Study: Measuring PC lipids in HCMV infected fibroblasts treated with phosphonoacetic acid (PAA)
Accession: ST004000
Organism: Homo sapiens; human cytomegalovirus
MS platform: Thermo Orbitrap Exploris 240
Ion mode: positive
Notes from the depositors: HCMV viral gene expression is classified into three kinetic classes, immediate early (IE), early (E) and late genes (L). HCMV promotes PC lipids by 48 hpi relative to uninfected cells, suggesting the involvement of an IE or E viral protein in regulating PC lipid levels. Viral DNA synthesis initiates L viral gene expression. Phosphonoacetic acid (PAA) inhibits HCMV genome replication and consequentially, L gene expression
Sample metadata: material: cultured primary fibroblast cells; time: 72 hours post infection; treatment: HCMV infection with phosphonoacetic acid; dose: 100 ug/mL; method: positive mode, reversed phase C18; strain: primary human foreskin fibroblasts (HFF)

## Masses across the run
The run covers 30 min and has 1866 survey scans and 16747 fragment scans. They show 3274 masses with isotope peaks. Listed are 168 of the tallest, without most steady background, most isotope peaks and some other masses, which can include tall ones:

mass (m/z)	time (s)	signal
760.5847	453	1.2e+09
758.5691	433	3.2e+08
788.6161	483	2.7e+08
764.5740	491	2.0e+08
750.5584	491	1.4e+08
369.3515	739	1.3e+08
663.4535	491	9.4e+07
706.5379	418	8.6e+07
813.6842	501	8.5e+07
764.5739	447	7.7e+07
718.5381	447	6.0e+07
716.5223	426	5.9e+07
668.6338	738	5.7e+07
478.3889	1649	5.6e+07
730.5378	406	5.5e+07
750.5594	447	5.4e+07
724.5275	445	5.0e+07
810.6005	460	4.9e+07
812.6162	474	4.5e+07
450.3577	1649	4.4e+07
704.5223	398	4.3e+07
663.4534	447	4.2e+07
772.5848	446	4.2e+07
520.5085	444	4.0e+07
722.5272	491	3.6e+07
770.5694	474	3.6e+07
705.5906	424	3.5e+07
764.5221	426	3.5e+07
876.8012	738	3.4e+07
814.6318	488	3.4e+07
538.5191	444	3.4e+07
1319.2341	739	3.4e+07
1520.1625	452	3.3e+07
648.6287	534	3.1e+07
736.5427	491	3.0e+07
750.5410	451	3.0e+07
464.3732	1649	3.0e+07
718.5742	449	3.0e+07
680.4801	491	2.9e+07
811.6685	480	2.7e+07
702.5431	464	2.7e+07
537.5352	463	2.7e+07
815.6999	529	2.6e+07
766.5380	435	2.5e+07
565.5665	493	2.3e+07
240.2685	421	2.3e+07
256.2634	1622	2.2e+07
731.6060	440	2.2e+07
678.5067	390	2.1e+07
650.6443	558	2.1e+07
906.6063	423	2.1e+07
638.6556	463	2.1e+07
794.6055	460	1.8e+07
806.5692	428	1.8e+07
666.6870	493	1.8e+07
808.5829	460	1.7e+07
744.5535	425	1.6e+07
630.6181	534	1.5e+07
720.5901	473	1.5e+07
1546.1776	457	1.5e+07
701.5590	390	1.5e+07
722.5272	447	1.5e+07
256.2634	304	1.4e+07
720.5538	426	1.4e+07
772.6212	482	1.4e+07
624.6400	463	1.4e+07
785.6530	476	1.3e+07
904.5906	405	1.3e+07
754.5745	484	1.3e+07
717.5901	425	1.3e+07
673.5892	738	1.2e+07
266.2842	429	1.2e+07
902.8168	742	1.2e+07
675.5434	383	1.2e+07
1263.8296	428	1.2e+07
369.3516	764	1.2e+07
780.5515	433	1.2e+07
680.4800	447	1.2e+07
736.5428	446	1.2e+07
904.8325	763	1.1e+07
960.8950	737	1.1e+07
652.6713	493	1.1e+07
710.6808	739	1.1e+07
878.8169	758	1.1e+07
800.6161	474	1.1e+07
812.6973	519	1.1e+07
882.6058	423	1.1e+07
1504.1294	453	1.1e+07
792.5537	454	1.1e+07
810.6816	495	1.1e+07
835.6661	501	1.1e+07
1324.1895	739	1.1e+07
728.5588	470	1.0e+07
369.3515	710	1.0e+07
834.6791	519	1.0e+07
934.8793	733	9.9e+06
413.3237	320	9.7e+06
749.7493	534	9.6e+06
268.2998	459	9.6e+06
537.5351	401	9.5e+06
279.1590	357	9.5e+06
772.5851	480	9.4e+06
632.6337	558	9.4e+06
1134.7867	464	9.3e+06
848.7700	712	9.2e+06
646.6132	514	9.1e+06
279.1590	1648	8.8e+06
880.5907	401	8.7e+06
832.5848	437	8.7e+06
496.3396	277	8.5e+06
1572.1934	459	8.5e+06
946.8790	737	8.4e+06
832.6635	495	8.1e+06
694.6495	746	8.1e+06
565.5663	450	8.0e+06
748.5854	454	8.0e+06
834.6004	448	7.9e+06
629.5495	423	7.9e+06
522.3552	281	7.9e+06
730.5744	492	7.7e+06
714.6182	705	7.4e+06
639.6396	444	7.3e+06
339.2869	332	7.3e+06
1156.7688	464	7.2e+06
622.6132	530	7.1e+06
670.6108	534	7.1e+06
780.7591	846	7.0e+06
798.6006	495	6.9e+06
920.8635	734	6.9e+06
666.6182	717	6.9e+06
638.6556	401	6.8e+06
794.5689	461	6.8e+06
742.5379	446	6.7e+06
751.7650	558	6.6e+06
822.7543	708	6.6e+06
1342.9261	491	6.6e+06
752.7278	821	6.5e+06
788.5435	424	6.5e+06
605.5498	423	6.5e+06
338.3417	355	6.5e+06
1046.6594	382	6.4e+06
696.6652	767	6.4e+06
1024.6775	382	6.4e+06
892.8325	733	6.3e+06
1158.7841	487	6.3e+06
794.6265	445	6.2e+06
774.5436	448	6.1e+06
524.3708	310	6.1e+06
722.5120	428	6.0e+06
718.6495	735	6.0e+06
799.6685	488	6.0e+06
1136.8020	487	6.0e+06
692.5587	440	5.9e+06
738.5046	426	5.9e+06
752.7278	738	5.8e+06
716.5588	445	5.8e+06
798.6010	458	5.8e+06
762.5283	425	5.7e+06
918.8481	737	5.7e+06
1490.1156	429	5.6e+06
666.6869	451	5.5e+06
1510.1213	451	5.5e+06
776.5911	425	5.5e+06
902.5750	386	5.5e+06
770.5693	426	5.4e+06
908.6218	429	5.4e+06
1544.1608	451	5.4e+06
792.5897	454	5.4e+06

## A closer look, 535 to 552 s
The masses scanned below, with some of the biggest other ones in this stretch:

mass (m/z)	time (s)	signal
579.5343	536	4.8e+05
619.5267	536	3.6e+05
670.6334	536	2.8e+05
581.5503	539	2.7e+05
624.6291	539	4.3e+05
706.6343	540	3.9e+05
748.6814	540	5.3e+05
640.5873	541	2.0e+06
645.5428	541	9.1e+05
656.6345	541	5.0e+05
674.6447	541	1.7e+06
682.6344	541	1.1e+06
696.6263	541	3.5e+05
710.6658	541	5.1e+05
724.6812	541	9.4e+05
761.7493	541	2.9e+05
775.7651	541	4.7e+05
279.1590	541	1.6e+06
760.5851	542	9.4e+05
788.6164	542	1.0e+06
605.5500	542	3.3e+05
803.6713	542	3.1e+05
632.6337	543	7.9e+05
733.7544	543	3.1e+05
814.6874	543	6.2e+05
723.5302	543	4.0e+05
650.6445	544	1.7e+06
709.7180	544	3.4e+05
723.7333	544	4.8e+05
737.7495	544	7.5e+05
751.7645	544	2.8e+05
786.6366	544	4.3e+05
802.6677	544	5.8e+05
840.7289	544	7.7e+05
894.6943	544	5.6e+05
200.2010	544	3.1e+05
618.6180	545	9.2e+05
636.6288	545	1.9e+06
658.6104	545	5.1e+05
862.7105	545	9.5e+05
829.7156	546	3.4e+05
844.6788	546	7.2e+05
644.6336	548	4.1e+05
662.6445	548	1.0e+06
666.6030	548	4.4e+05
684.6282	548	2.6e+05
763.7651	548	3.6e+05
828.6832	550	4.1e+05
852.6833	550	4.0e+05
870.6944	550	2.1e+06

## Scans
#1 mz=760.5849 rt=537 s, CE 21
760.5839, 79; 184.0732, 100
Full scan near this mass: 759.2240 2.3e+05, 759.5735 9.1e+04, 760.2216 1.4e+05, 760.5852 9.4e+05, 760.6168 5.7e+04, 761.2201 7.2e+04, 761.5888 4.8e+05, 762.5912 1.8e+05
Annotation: Likely formula C42H82NO8P ([M+H]+, ion C42H83NO8P+). Likely class: Glycerophospholipids.
Fragment ions: 184.0732: C5H15NO4P+; 760.5839: C42H83NO8P+ (precursor)

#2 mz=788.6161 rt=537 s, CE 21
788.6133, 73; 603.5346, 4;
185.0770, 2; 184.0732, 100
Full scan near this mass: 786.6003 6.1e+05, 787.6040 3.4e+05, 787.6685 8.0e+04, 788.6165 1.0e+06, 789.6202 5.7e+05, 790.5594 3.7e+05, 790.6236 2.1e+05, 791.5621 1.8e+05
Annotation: Fragments are those of a phosphatidylcholine. Mass fits PC 36:1, C44H86NO8P, as [M+H]+. Only the total of carbons and double bonds is known.
Fragment ions: 184.0732: C5H15NO4P+; 603.5346: C39H71O4+; 788.6133: C44H87NO8P+ (precursor)

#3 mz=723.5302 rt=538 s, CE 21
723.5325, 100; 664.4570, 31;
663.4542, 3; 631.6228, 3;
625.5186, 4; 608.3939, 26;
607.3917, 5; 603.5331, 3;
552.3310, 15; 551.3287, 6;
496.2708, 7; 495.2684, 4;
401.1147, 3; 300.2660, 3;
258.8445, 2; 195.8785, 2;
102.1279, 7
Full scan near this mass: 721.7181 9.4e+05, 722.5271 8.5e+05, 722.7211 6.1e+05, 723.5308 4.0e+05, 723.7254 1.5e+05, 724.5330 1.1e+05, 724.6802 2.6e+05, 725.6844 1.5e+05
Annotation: Precursor loses C3H9N to 664.4570. Ranked ion formulas (unconfirmed): C44H71N2O6+ 0.10. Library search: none.

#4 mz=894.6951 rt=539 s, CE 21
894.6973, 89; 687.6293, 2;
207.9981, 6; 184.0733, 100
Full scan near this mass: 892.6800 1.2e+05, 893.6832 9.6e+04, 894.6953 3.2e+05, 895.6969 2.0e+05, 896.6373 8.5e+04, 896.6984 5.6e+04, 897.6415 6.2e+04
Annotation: PC 44:4, C52H96NO8P, [M+H]+; phosphatidylcholine by its class-specific fragments. Sum composition; the individual chains are not resolved.
Fragment ions: 184.0733: C5H15NO4P+; 894.6973: C52H97NO8P+ (precursor)

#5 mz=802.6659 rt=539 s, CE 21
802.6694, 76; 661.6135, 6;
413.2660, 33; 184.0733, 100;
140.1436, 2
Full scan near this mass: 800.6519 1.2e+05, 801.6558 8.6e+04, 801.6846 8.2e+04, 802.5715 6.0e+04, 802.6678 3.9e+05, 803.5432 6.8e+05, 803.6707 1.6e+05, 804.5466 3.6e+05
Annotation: Lipid: PC O-38:1 (C46H92NO7P, [M+H]+).
Fragment ions: 184.0733: C5H15NO4P+; 413.2660: C19H42O7P+; 661.6135: C43H81O4+; 802.6694: C46H93NO7P+ (precursor)

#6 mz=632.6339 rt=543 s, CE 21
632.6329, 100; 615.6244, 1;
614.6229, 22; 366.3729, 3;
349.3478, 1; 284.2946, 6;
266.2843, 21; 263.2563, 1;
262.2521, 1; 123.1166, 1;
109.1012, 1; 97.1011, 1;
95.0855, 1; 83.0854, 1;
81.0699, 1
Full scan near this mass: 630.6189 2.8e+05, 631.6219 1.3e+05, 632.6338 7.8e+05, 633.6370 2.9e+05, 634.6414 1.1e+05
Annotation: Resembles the [M+H]+ spectrum of Cer 42:1;O2 (m/z 650.6446); the precursor differs by -H2O. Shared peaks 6, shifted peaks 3. That gives C42H82NO2+. Reads as water lost: an anhydro form, or an in-source dehydration ion of the same compound. Treat the relationship as a lead only.
Fragment ions: 95.0855: C7H11+; 97.1011: C7H13+; 109.1012: C8H13+; 123.1166: C9H15+; 266.2843: C18H36N+; 284.2946: C18H38NO+; 366.3729: C24H48NO+; 614.6229: C42H80NO+ (H2O lost); 632.6329: C42H82NO2+ (precursor)

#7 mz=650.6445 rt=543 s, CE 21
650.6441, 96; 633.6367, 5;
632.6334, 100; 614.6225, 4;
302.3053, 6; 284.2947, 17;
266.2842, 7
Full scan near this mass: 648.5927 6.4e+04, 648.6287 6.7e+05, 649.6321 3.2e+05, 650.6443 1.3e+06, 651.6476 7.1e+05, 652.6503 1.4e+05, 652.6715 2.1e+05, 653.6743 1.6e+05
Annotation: Composition C42H84NO3+; not identified further. Likely class: Sphingolipids.
Fragment ions: 266.2842: C18H36N+; 284.2947: C18H38NO+; 302.3053: C18H40NO2+; 614.6225: C42H80NO+ (2 H2O lost); 632.6334: C42H82NO2+ (H2O lost); 650.6441: C42H84NO3+ (precursor)

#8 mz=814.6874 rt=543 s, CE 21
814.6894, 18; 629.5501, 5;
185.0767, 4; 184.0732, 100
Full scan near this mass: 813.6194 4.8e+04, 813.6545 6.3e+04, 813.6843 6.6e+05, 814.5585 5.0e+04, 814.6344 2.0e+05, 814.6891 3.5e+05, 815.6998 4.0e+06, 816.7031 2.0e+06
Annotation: [M+H]+ of SM 42:2;O2, C47H93N2O6P. What was isolated is the M+1 isotope of that ion.

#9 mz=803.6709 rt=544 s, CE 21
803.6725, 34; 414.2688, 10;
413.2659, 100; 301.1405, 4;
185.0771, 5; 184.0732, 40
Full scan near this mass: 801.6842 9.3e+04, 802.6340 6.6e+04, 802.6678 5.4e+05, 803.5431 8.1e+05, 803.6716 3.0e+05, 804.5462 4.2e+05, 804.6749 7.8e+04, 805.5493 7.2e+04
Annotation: Probably PC O-38:1, C46H92NO7P, as [M+H]+. What was isolated is the M+1 isotope of that ion. The spectrum may be mixed.

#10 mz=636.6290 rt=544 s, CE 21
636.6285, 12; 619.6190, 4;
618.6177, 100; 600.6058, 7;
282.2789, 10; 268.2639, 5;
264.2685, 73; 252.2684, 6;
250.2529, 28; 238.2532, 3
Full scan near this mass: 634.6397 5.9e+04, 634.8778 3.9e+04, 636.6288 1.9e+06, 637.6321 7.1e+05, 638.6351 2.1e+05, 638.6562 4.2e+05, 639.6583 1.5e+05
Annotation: [M+H]+ of Cer 41:1;O2, C41H81NO3 (rule-based lipid annotation). Sum composition; the individual chains are not resolved.
Fragment ions: 250.2529: C17H32N+; 252.2684: C17H34N+; 264.2685: C18H34N+; 268.2639: C17H34NO+; 282.2789: C18H36NO+; 618.6177: C41H80NO2+ (H2O lost); 636.6285: C41H82NO3+ (precursor)

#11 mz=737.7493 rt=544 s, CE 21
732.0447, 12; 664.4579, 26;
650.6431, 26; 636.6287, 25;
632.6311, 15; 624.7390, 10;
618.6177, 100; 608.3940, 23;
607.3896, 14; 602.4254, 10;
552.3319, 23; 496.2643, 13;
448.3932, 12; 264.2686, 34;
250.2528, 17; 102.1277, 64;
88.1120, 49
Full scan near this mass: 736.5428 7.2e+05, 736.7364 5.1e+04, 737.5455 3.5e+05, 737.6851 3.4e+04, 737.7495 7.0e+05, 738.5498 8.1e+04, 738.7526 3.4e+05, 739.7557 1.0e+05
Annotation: Ranked ion formulas (unconfirmed): C47H97N2O3+ 0.46. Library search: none.

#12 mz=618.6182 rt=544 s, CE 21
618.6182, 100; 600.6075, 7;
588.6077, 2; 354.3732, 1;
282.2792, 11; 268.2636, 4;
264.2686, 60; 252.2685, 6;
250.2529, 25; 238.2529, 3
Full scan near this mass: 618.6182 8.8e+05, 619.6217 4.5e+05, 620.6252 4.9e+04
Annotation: Appears at about the same time as scan 10, and together they fit one molecule, C41H81NO3, as [M+H]+ there and [M+H-H2O]+ here. That would make the ion C41H80NO2+.
Fragment ions: 238.2529: C16H32N+; 250.2529: C17H32N+; 252.2685: C17H34N+; 264.2686: C18H34N+; 268.2636: C17H34NO+; 282.2792: C18H36NO+; 600.6075: C41H78NO+ (H2O lost); 618.6182: C41H80NO2+ (precursor)

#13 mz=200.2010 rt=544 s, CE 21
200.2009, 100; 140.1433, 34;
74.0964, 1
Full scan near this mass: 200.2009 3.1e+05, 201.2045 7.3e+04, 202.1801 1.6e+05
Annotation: Likely formula C12H25NO ([M+H]+, ion C12H26NO+).
Fragment ions: 140.1433: C9H18N+ (C3H8O lost); 200.2009: C12H26NO+ (precursor)

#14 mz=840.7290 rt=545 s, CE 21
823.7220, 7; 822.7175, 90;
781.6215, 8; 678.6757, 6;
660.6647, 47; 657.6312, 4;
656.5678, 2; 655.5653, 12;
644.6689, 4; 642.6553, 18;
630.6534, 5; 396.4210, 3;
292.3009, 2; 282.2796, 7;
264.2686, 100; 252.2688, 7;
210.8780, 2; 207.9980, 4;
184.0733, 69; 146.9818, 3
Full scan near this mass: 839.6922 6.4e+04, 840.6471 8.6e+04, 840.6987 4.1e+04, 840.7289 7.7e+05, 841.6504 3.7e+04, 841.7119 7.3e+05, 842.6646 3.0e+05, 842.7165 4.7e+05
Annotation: The fragments point to hexosylceramide: HexCer 18:1;O2/26:0, C50H97NO8, [M+H]+.
Fragment ions: 252.2688: C17H34N+; 264.2686: C18H34N+; 282.2796: C18H36NO+; 630.6534: C43H84NO+; 642.6553: C44H84NO+; 644.6689: C44H86NO+; 660.6647: C44H86NO2+; 678.6757: C44H88NO3+; 822.7175: C50H96NO7+ (H2O lost)

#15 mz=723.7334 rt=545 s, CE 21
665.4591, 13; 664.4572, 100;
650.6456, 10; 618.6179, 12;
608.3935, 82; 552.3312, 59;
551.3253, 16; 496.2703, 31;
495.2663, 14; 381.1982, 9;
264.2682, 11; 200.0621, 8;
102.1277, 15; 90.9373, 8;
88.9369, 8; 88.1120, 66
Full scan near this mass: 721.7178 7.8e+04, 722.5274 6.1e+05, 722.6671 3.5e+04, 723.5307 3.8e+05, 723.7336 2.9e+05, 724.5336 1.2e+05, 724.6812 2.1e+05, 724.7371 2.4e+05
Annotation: Formula: undetermined. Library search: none. The spectrum may be mixed.

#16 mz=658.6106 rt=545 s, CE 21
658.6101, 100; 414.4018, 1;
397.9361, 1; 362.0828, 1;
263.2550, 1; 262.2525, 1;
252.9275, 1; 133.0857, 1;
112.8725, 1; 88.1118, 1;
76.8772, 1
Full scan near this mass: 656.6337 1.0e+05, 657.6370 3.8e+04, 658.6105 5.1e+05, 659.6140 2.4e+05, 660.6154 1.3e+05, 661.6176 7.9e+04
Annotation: Appears at about the same time as scan 10, and the two masses fit one molecule, C41H81NO3, as [M+H]+ there and [M+Na]+ here. So this ion is probably C41H81NNaO3+.

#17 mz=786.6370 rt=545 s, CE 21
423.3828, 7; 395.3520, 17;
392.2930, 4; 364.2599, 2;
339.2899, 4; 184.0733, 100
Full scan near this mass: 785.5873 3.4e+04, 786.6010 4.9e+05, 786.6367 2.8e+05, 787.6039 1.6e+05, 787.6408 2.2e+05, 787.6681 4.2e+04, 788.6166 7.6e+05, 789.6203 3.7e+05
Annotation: Composition C45H89NO7P+; not identified further. Likely class: Glycerophospholipids.
Fragment ions: 184.0733: C5H15NO4P+; 395.3520: C25H47O3+; 423.3828: C27H51O3+

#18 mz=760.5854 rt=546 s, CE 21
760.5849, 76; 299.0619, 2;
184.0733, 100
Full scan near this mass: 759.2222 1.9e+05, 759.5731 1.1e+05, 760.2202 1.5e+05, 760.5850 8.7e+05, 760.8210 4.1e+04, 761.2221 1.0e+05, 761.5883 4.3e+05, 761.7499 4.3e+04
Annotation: Fragments are those of a phosphatidylcholine. Mass fits PC 34:1, C42H82NO8P, as [M+H]+. Only the total of carbons and double bonds is known.
Fragment ions: 184.0733: C5H15NO4P+; 760.5849: C42H83NO8P+ (precursor)

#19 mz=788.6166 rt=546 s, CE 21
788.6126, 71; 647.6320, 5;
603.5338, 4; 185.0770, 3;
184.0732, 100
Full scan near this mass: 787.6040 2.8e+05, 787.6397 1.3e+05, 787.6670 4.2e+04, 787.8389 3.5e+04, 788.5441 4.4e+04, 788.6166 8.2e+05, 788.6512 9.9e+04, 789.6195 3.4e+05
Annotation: Lipid: PC 36:1 (C44H86NO8P, [M+H]+).
Fragment ions: 184.0732: C5H15NO4P+; 603.5338: C39H71O4+; 647.6320: C43H83O3+; 788.6126: C44H87NO8P+ (precursor)

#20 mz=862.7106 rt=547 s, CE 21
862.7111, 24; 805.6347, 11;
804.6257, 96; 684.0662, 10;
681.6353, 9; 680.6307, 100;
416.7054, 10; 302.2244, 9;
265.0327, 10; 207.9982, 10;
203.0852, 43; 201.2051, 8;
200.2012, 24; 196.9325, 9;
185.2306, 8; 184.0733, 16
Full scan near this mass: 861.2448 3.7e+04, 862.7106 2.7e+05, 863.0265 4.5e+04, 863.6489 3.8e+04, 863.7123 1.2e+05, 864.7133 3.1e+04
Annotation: Appears at about the same time as scan 14, and together they fit one molecule, C50H97NO8, as [M+H]+ there and [M+Na]+ here. [M+Na]+ of HexCer 44:1;O2, C50H97NO8. Another ion of the same compound would help confirm this.
Fragment ions: 200.2012: C12H26NO+; 203.0852: C16H11+; 680.6307: C44H83NNaO2+; 862.7111: C50H97NNaO8+ (precursor)

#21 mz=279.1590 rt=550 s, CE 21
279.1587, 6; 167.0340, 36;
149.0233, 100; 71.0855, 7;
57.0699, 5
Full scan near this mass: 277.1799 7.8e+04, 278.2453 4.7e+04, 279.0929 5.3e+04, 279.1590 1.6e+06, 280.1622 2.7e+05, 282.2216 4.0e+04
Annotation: [M+H]+ of C16H22O4; best candidate, uncertain: MEHP, CCCCC(CC)COC(=O)c1ccccc1C(=O)O. Likely class: Benzene and substituted derivatives.
Ranked candidates for C16H22O4 [M+H]+: MEHP, CCCCC(CC)COC(=O)c1ccccc1C(=O)O, p=0.67; Octyl hydrogen phthalate, CCCCCCCCOC(=O)c1ccccc1C(=O)O, p=0.04; none of these, p=0.29
Fragment ions: 57.0699: C4H9+; 71.0855: C5H11+; 149.0233: C8H5O3+; 167.0340: C8H7O4+; 279.1587: C16H23O4+ (precursor)

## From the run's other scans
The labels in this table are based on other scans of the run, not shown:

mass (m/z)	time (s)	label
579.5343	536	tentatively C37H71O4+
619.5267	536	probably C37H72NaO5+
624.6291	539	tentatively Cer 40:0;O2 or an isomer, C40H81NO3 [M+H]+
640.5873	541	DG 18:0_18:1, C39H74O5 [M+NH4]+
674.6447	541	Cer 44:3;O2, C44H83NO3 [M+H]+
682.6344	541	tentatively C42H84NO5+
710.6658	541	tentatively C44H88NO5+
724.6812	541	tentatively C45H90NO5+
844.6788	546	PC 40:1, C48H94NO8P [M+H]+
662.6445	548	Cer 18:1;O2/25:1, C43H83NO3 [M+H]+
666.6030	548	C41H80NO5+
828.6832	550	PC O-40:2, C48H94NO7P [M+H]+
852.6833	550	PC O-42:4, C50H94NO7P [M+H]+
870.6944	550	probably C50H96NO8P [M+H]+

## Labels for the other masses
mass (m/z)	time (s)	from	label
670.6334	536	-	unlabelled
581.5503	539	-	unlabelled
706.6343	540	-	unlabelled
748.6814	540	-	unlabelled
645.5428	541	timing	probably [M+Na]+ of the molecule that gives 640.5873 (DG 18:0_18:1)
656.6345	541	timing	probably [M+H-H2O]+ of the molecule that gives 674.6447 (Cer 44:3;O2)
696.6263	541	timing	probably [M+Na]+ of the molecule that gives 674.6447 (Cer 44:3;O2)
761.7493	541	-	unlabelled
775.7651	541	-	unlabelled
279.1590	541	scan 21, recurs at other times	tentatively MEHP, C16H22O4 [M+H]+, usually a lab contaminant (perhaps background, or a peak's tail)
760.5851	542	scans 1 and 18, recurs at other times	PC 34:1, C42H82NO8P [M+H]+ (perhaps background, or a peak's tail)
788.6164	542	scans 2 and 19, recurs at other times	PC 36:1, C44H86NO8P [M+H]+ (perhaps background, or a peak's tail)
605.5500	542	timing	probably [M+H-H2O]+ of the molecule that gives 640.5873 (DG 18:0_18:1)
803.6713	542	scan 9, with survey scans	probably an isotope peak of 802.6677
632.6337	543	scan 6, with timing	C42H82NO2+, probably an in-source fragment of the molecule that gives 650.6445 (C42H84NO3+)
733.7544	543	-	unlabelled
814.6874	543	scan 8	perhaps an isotope peak of C47H94N2O6P+
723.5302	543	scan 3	unlabelled
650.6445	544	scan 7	C42H84NO3+
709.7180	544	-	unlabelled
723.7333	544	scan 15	unlabelled
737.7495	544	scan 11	unlabelled
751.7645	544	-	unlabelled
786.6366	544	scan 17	C45H89NO7P+
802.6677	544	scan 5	PC O-38:1, C46H92NO7P [M+H]+
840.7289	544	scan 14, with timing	probably [M+H]+ of the molecule that gives 862.7105 (likely HexCer 44:1;O2)
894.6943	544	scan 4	PC 44:4, C52H96NO8P [M+H]+
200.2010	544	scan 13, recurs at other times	probably C12H25NO [M+H]+ (perhaps background, or a peak's tail)
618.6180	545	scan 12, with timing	probably [M+H-H2O]+ of the molecule that gives 636.6288 (Cer 41:1;O2)
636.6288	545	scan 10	Cer 41:1;O2, C41H81NO3 [M+H]+
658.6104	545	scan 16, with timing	probably [M+Na]+ of the molecule that gives 636.6288 (Cer 41:1;O2)
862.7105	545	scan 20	likely HexCer 44:1;O2, C50H97NO8 [M+Na]+
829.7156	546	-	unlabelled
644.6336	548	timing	probably [M+H-H2O]+ of the molecule that gives 662.6445 (Cer 18:1;O2/25:1)
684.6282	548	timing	probably [M+Na]+ of the molecule that gives 662.6445 (Cer 18:1;O2/25:1)
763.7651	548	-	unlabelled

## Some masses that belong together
- At 541 s, 3 masses probably come from one molecule, DG 18:0_18:1 (C39H74O5): 640.5873 [M+NH4]+, 645.5428 [M+Na]+ and 605.5500 [M+H-H2O]+.
- At 541 s, 3 masses probably come from one molecule, Cer 44:3;O2 (C44H83NO3): 674.6447 [M+H]+, 696.6263 [M+Na]+ and 656.6345 [M+H-H2O]+.
- At 545 s, 3 masses probably come from one molecule, Cer 41:1;O2 (C41H81NO3): 636.6288 [M+H]+, 658.6104 [M+Na]+ and 618.6180 [M+H-H2O]+.
- At 545 s, 2 masses probably come from one molecule, likely HexCer 44:1;O2 (C50H97NO8): 862.7105 [M+Na]+ and 840.7289 [M+H]+.
- At 548 s, 3 masses probably come from one molecule, Cer 18:1;O2/25:1 (C43H83NO3): 662.6445 [M+H]+, 684.6282 [M+Na]+ and 644.6336 [M+H-H2O]+.